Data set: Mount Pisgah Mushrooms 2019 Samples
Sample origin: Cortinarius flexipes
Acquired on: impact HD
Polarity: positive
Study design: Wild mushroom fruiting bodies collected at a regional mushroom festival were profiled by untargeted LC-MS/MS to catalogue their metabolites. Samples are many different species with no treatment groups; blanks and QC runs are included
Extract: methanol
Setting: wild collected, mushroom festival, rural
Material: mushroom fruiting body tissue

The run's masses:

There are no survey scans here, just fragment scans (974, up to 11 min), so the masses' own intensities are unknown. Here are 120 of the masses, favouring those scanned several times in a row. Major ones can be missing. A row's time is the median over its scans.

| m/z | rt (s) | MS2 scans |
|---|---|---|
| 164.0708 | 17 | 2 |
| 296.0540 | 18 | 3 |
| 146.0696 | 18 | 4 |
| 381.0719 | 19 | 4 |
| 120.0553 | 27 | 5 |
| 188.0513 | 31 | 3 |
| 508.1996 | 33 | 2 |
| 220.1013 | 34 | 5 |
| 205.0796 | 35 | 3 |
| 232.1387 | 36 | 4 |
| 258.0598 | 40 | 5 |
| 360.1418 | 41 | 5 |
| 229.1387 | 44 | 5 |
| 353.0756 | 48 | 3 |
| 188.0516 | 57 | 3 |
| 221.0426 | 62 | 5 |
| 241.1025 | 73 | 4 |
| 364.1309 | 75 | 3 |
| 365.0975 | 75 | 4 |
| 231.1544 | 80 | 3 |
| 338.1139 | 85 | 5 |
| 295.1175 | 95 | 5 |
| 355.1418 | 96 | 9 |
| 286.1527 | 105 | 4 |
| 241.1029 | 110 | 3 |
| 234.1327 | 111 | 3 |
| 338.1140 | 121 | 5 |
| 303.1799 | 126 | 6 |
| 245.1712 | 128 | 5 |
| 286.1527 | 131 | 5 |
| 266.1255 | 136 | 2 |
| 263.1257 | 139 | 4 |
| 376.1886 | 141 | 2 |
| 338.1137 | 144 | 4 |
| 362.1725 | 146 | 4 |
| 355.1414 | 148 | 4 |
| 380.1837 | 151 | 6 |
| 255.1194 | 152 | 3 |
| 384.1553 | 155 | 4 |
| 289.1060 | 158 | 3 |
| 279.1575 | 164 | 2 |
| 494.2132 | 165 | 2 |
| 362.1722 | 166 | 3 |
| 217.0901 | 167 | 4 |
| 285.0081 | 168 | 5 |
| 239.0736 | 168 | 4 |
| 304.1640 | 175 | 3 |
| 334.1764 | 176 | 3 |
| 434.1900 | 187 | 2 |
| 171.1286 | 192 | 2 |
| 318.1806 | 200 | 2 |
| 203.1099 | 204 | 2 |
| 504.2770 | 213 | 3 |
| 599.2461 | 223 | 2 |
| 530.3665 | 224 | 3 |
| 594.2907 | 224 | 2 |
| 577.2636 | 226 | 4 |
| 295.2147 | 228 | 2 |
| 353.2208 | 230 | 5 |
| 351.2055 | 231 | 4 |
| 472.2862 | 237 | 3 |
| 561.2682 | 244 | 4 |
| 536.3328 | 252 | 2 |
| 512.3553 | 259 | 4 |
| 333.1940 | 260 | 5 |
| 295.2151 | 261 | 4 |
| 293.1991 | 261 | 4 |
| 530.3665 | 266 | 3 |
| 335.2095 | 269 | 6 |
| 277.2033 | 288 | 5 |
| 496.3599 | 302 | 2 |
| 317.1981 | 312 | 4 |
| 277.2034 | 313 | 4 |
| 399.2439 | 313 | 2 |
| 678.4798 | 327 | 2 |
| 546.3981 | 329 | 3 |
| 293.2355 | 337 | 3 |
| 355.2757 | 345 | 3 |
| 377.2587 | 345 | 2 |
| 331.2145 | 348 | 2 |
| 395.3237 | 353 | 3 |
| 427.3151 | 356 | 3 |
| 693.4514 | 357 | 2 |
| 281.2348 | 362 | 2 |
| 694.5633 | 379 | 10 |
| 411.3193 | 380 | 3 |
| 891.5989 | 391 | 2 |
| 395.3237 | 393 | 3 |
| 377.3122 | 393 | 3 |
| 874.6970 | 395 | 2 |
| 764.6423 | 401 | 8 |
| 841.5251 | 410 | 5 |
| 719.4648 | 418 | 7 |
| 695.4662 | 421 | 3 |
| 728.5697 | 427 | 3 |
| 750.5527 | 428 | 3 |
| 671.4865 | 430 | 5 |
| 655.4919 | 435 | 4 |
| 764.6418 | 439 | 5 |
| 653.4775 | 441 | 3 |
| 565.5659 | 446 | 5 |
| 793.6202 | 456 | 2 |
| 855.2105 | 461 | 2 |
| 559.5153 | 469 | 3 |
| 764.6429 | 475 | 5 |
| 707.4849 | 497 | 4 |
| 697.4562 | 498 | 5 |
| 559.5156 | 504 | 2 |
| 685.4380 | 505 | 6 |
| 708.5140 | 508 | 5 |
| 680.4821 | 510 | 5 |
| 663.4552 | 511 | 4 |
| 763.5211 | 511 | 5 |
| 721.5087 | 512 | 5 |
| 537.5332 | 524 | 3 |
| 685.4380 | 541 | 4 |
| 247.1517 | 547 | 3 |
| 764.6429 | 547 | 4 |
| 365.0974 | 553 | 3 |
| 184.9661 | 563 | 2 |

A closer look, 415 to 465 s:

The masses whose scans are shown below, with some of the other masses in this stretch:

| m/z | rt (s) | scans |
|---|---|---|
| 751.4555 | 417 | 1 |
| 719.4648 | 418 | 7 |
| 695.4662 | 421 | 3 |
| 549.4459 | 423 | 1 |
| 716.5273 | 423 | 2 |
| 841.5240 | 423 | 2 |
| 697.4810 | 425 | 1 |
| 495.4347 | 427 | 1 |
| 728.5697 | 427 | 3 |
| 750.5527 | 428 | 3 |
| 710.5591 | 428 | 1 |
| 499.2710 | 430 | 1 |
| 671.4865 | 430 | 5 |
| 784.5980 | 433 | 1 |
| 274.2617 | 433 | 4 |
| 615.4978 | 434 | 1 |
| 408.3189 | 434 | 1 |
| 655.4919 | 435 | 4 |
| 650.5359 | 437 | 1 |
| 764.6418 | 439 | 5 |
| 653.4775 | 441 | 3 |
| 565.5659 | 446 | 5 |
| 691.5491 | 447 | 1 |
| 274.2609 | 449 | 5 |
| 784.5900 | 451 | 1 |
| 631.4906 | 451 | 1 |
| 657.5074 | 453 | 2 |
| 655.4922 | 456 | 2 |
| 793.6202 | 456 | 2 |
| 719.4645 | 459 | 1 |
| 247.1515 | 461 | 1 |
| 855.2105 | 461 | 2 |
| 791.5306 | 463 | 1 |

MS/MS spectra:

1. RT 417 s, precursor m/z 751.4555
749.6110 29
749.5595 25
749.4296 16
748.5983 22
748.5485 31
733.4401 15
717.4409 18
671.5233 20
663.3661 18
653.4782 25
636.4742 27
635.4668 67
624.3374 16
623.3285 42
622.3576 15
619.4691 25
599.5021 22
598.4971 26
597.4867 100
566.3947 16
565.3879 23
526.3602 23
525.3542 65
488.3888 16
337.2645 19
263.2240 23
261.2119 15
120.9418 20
Neutral losses: H3PO4 to 653.4782. Formula: undetermined. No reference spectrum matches.

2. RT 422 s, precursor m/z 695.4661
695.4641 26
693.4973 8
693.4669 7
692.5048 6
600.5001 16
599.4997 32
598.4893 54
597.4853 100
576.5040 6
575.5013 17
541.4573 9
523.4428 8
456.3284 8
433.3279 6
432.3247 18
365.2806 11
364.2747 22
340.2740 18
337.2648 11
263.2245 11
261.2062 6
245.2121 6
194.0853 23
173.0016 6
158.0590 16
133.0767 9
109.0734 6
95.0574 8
Likely the lipid PA 34:2 (C37H69O8P, [M+Na]+). This scan alone may not settle the call.
Peaks: 245.2121 = C14H29O3+ | 261.2062 = C14H29O4+ | 340.2740 = C22H37NaO+• | 432.3247 = C27H44O4+• | 541.4573 = C34H62NaO3+ | 575.5013 = C35H68NaO4+ | 597.4853 = C37H66NaO4+ (H3PO4 lost) | 599.4997 = C37H68NaO4+ (HO4P lost) | 695.4641 = C37H69NaO8P+ precursor

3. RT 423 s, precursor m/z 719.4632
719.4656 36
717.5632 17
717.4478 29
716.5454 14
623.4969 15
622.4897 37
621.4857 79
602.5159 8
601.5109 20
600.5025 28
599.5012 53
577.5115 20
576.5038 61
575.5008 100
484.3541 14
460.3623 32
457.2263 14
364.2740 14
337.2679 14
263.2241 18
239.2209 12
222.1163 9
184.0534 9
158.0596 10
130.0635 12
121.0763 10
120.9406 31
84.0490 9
Tentative composition C39H69NaO8P+. This scan alone may not settle the call.

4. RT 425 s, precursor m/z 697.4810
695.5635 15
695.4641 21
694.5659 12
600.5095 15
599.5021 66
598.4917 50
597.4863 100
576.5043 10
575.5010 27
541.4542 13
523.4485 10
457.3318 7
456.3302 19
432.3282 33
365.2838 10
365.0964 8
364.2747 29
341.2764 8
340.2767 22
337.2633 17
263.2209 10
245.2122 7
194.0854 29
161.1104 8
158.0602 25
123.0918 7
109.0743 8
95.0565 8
Likely formula C39H69O8P ([M+H]+, ion C39H70O8P+). Likely class: Glycerophospholipids.
Peaks: 245.2122 = C14H29O3+ | 263.2209 = C14H31O4+ | 340.2767 = C24H36O+• | 365.2838 = C26H37O+ | 575.5010 = C37H67O4+ | 597.4863 = C39H65O4+ | 599.5021 = C39H67O4+ (H3PO4 lost) | 600.5095 = C39H68O4+•

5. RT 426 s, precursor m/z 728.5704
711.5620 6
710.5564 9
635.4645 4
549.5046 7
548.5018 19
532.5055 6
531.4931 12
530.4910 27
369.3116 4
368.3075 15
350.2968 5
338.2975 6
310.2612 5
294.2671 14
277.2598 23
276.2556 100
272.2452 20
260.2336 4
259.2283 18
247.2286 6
Tentative composition C41H78NO9+. This scan alone may not settle the call.

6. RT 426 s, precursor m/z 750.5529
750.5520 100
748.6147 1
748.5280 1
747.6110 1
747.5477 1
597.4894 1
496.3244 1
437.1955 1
Tentative composition C41H77NNaO9+. This scan alone may not settle the call.

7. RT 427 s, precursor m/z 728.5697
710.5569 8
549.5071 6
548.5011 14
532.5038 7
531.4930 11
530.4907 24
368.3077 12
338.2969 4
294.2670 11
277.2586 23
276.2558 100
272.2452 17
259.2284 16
Tentative composition C41H78NO9+. This scan alone may not settle the call.

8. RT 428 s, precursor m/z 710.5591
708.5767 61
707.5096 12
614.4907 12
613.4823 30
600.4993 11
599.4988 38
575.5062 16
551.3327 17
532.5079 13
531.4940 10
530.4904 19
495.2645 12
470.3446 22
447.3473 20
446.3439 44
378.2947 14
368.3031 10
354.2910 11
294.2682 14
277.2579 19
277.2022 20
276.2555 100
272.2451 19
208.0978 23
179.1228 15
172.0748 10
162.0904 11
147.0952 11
Tentative composition C41H76NO8+. This scan alone may not settle the call.

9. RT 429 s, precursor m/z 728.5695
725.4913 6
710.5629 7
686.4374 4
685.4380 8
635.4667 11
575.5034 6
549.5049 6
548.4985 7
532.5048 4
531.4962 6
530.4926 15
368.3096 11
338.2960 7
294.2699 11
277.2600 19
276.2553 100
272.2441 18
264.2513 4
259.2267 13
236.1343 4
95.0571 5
Tentative composition C41H78NO9+. This scan alone may not settle the call.

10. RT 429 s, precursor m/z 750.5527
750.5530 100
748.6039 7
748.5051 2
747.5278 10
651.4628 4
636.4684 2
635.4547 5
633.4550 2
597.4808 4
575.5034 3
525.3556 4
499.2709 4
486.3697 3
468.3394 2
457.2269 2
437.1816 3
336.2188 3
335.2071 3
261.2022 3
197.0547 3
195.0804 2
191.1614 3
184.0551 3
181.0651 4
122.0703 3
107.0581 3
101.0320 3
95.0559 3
Tentative composition C43H76NO9+. This scan alone may not settle the call.

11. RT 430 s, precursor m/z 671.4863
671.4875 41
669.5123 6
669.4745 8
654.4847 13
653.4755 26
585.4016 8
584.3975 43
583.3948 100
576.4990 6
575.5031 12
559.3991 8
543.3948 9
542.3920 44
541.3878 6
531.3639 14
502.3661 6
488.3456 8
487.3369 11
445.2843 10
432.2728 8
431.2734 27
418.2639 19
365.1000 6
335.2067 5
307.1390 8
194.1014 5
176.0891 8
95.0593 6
Tentative composition C39H68NaO7+.
Peaks: 335.2067 = C16H31O7+ | 487.3369 = C28H48NaO5+ | 531.3639 = C30H52NaO6+ | 541.3878 = C32H54NaO5+ | 542.3920 = C32H55NaO5+• | 583.3948 = C34H56NaO6+ (C5H12O lost) | 653.4755 = C39H66NaO6+ (H2O lost) | 654.4847 = C39H67NaO6+• | 671.4875 = C39H68NaO7+ precursor

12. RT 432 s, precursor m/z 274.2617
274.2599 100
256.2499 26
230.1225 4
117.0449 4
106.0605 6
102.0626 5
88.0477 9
Neutral losses: H2O to 256.2499. Formula: undetermined. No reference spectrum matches.

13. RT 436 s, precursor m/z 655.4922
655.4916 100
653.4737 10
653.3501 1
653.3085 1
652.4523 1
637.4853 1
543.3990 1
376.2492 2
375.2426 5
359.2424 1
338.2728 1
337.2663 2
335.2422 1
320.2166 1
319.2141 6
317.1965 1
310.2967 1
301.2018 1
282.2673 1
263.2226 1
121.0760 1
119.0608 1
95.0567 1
Small ions: 121.0760 C7H9N2+, 119.0608 C7H7N2+. Formula: undetermined. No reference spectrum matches.

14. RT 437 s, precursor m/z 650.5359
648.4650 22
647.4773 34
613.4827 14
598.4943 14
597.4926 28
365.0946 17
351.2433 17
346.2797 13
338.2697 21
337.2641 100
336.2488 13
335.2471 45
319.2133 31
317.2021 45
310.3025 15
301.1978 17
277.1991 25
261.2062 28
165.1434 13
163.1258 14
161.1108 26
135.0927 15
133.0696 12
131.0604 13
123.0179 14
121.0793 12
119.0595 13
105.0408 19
Tentative composition C39H72NO6+. The call may need more than this one scan.

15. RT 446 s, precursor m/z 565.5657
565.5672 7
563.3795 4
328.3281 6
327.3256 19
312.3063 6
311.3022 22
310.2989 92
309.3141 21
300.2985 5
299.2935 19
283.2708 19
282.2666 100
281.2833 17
Formula candidates: C36H73N2O2+ 0.17. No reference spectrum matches.

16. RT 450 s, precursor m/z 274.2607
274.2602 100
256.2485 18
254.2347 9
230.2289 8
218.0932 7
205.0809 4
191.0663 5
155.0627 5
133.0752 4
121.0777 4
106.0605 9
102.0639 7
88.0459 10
Neutral losses: H2O to 256.2485. Formula: undetermined. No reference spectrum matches.

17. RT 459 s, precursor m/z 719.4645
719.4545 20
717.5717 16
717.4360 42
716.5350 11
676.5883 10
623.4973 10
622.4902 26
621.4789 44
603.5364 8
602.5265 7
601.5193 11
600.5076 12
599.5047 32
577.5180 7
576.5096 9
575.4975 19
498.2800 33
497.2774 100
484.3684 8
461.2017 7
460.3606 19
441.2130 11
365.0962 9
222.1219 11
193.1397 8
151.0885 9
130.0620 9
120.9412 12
Tentative composition C39H69NaO8P+. This scan alone may not settle the call. Some main peaks are unassigned, so the spectrum may be mixed.

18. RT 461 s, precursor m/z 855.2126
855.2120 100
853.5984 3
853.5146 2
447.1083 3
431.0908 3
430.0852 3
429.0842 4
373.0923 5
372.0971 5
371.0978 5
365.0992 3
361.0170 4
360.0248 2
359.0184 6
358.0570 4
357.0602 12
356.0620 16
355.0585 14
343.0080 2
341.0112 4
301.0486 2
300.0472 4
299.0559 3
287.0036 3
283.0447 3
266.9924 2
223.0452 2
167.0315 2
Tentative composition C42H40NaO18+.
Peaks: 167.0315 = C6H8NaO4+ | 223.0452 = C7H11O8+ | 283.0447 = C12H11O8+ | 287.0036 = C10H7O10+ | 299.0559 = C16H11O6+ | 300.0472 = C12H12O9+• | 341.0112 = C11H10NaO11+ | 357.0602 = C18H13O8+ | 361.0170 = C14H10NaO10+ | 365.0992 = C19H18NaO6+ | 371.0978 = C16H19O10+ | 372.0971 = C21H17NaO5+• | 373.0923 = C19H17O8+ | 429.0842 = C12H22NaO15+ | 447.1083 = C25H19O8+ | 855.2120 = C42H40NaO18+ precursor

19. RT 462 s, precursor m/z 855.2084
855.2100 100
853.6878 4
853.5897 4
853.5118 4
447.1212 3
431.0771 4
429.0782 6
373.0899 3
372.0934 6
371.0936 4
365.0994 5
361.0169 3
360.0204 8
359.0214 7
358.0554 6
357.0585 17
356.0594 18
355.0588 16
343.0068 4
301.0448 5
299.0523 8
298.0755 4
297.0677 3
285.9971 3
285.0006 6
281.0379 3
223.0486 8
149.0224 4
Tentative composition C42H40NaO18+. This scan alone may not settle the call.
Peaks: 149.0224 = C8H5O3+ | 285.9971 = C10H6O10+• | 299.0523 = C14H12NaO6+ | 357.0585 = C16H14NaO8+ | 359.0214 = C11H12NaO12+ | 361.0169 = C14H10NaO10+ | 365.0994 = C19H18NaO6+ | 371.0936 = C14H20NaO10+ | 429.0782 = C19H18NaO10+ | 431.0771 = C24H15O8+ | 855.2100 = C42H40NaO18+ precursor

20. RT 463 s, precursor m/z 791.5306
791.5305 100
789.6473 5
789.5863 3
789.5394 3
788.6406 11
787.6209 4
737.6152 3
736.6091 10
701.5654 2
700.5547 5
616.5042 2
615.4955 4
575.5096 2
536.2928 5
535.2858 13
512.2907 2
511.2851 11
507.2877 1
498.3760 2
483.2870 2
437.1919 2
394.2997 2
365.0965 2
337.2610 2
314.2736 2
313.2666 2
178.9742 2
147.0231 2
Tentative composition C45H75O11+. This ion alone may not settle the call.

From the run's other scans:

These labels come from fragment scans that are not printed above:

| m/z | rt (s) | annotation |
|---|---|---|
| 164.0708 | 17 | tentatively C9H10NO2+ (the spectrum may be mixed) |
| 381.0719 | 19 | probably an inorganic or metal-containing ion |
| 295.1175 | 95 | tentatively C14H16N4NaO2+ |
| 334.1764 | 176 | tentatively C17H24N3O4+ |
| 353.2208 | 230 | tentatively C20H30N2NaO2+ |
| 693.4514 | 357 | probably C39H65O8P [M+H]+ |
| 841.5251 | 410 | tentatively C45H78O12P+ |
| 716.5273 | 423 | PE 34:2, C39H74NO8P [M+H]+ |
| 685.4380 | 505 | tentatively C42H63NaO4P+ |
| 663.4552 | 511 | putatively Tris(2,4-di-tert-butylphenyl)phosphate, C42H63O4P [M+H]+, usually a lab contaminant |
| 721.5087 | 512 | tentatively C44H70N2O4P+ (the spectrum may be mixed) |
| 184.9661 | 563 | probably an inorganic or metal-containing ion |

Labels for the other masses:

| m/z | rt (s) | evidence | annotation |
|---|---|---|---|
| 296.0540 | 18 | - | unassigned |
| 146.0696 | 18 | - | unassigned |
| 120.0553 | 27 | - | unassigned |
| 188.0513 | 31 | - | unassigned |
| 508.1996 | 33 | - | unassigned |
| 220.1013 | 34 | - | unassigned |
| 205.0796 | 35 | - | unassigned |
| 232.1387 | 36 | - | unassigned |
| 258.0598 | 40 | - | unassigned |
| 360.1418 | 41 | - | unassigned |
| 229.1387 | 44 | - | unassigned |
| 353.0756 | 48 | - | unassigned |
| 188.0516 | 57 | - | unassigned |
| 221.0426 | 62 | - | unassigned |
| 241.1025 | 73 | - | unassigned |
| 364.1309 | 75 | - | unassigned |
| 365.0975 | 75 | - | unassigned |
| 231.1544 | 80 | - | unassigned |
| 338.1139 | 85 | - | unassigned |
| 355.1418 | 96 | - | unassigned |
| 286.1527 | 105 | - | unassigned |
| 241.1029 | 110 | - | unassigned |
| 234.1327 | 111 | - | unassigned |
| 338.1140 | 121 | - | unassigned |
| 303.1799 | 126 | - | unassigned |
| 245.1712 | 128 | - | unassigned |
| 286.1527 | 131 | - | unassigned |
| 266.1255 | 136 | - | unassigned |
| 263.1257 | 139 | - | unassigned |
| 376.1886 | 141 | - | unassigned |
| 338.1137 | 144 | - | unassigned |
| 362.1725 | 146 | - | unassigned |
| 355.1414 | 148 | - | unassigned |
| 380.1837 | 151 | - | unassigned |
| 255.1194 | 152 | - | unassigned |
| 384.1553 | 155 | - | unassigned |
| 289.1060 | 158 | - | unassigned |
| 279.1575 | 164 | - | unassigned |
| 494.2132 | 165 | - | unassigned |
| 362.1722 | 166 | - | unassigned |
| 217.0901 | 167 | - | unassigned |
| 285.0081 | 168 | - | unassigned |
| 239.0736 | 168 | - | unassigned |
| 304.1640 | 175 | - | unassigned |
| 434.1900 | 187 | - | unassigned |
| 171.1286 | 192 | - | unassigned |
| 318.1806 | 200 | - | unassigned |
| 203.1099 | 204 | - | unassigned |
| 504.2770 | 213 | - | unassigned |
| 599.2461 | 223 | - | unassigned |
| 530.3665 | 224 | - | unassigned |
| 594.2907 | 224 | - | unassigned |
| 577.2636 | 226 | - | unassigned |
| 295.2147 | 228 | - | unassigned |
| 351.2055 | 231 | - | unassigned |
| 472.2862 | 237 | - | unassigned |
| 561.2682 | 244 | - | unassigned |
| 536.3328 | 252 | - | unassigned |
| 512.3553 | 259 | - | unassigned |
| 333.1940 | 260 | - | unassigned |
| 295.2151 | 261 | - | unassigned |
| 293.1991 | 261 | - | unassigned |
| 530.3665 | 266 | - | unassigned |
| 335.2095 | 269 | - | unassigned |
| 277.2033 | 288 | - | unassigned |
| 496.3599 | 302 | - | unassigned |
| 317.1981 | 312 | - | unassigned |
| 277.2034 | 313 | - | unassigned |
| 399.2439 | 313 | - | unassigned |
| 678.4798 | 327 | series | likely a PEG-type polymer or detergent, one of a series 44.026 Da apart in neutral mass |
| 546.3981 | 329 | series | likely a PEG-type polymer or detergent, one of a series 44.026 Da apart in neutral mass |
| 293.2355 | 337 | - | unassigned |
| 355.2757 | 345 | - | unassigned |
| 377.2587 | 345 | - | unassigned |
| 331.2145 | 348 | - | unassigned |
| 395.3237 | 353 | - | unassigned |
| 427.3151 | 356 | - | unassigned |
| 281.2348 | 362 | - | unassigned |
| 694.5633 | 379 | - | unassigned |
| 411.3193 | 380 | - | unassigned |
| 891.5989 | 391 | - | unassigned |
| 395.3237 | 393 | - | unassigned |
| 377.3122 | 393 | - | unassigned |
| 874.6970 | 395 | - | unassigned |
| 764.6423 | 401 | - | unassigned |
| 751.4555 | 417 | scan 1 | unassigned |
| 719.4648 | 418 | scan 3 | tentatively C39H69NaO8P+ |
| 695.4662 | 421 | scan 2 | likely PA 34:2, C37H69O8P [M+Na]+ |
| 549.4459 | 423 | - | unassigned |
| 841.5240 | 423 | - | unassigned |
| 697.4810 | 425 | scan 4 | probably C39H69O8P [M+H]+ |
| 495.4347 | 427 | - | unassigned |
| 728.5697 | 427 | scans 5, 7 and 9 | tentatively C41H78NO9+ |
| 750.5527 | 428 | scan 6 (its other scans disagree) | tentatively C41H77NNaO9+ |
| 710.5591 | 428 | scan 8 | tentatively C41H76NO8+ |
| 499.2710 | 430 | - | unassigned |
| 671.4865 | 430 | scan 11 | tentatively C39H68NaO7+ |
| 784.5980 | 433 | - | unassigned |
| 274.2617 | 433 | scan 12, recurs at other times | unassigned (perhaps background, or a peak's tail) |
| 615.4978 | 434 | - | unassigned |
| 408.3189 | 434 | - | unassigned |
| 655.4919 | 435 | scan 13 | unassigned |
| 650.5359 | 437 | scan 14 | tentatively C39H72NO6+ |
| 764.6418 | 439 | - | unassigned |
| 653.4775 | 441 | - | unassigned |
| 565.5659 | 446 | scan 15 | unassigned |
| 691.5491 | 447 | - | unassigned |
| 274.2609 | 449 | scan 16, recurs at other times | unassigned (perhaps background, or a peak's tail) |
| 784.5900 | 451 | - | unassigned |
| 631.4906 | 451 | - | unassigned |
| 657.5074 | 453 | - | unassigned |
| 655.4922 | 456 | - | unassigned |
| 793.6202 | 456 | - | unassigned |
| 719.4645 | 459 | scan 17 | tentatively C39H69NaO8P+ (the spectrum may be mixed) |
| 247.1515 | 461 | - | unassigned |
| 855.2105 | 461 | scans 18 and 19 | tentatively C42H40NaO18+ |
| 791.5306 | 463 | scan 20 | tentatively C45H75O11+ |
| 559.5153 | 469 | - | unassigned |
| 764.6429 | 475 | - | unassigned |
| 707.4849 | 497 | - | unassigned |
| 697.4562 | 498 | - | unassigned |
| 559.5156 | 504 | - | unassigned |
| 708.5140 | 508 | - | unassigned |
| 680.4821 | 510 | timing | probably [M+NH4]+ of the molecule that gives 663.4552 (putatively Tris(2,4-di-tert-butylphenyl)phosphate), usually a lab contaminant |
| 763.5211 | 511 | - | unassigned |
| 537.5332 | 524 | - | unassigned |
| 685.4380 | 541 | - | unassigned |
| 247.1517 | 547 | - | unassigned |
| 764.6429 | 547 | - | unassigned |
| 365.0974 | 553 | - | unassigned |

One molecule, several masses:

- At 511 s, 2 masses probably come from one molecule, putatively Tris(2,4-di-tert-butylphenyl)phosphate (C42H63O4P), usually a lab contaminant: 663.4552 [M+H]+ and 680.4821 [M+NH4]+.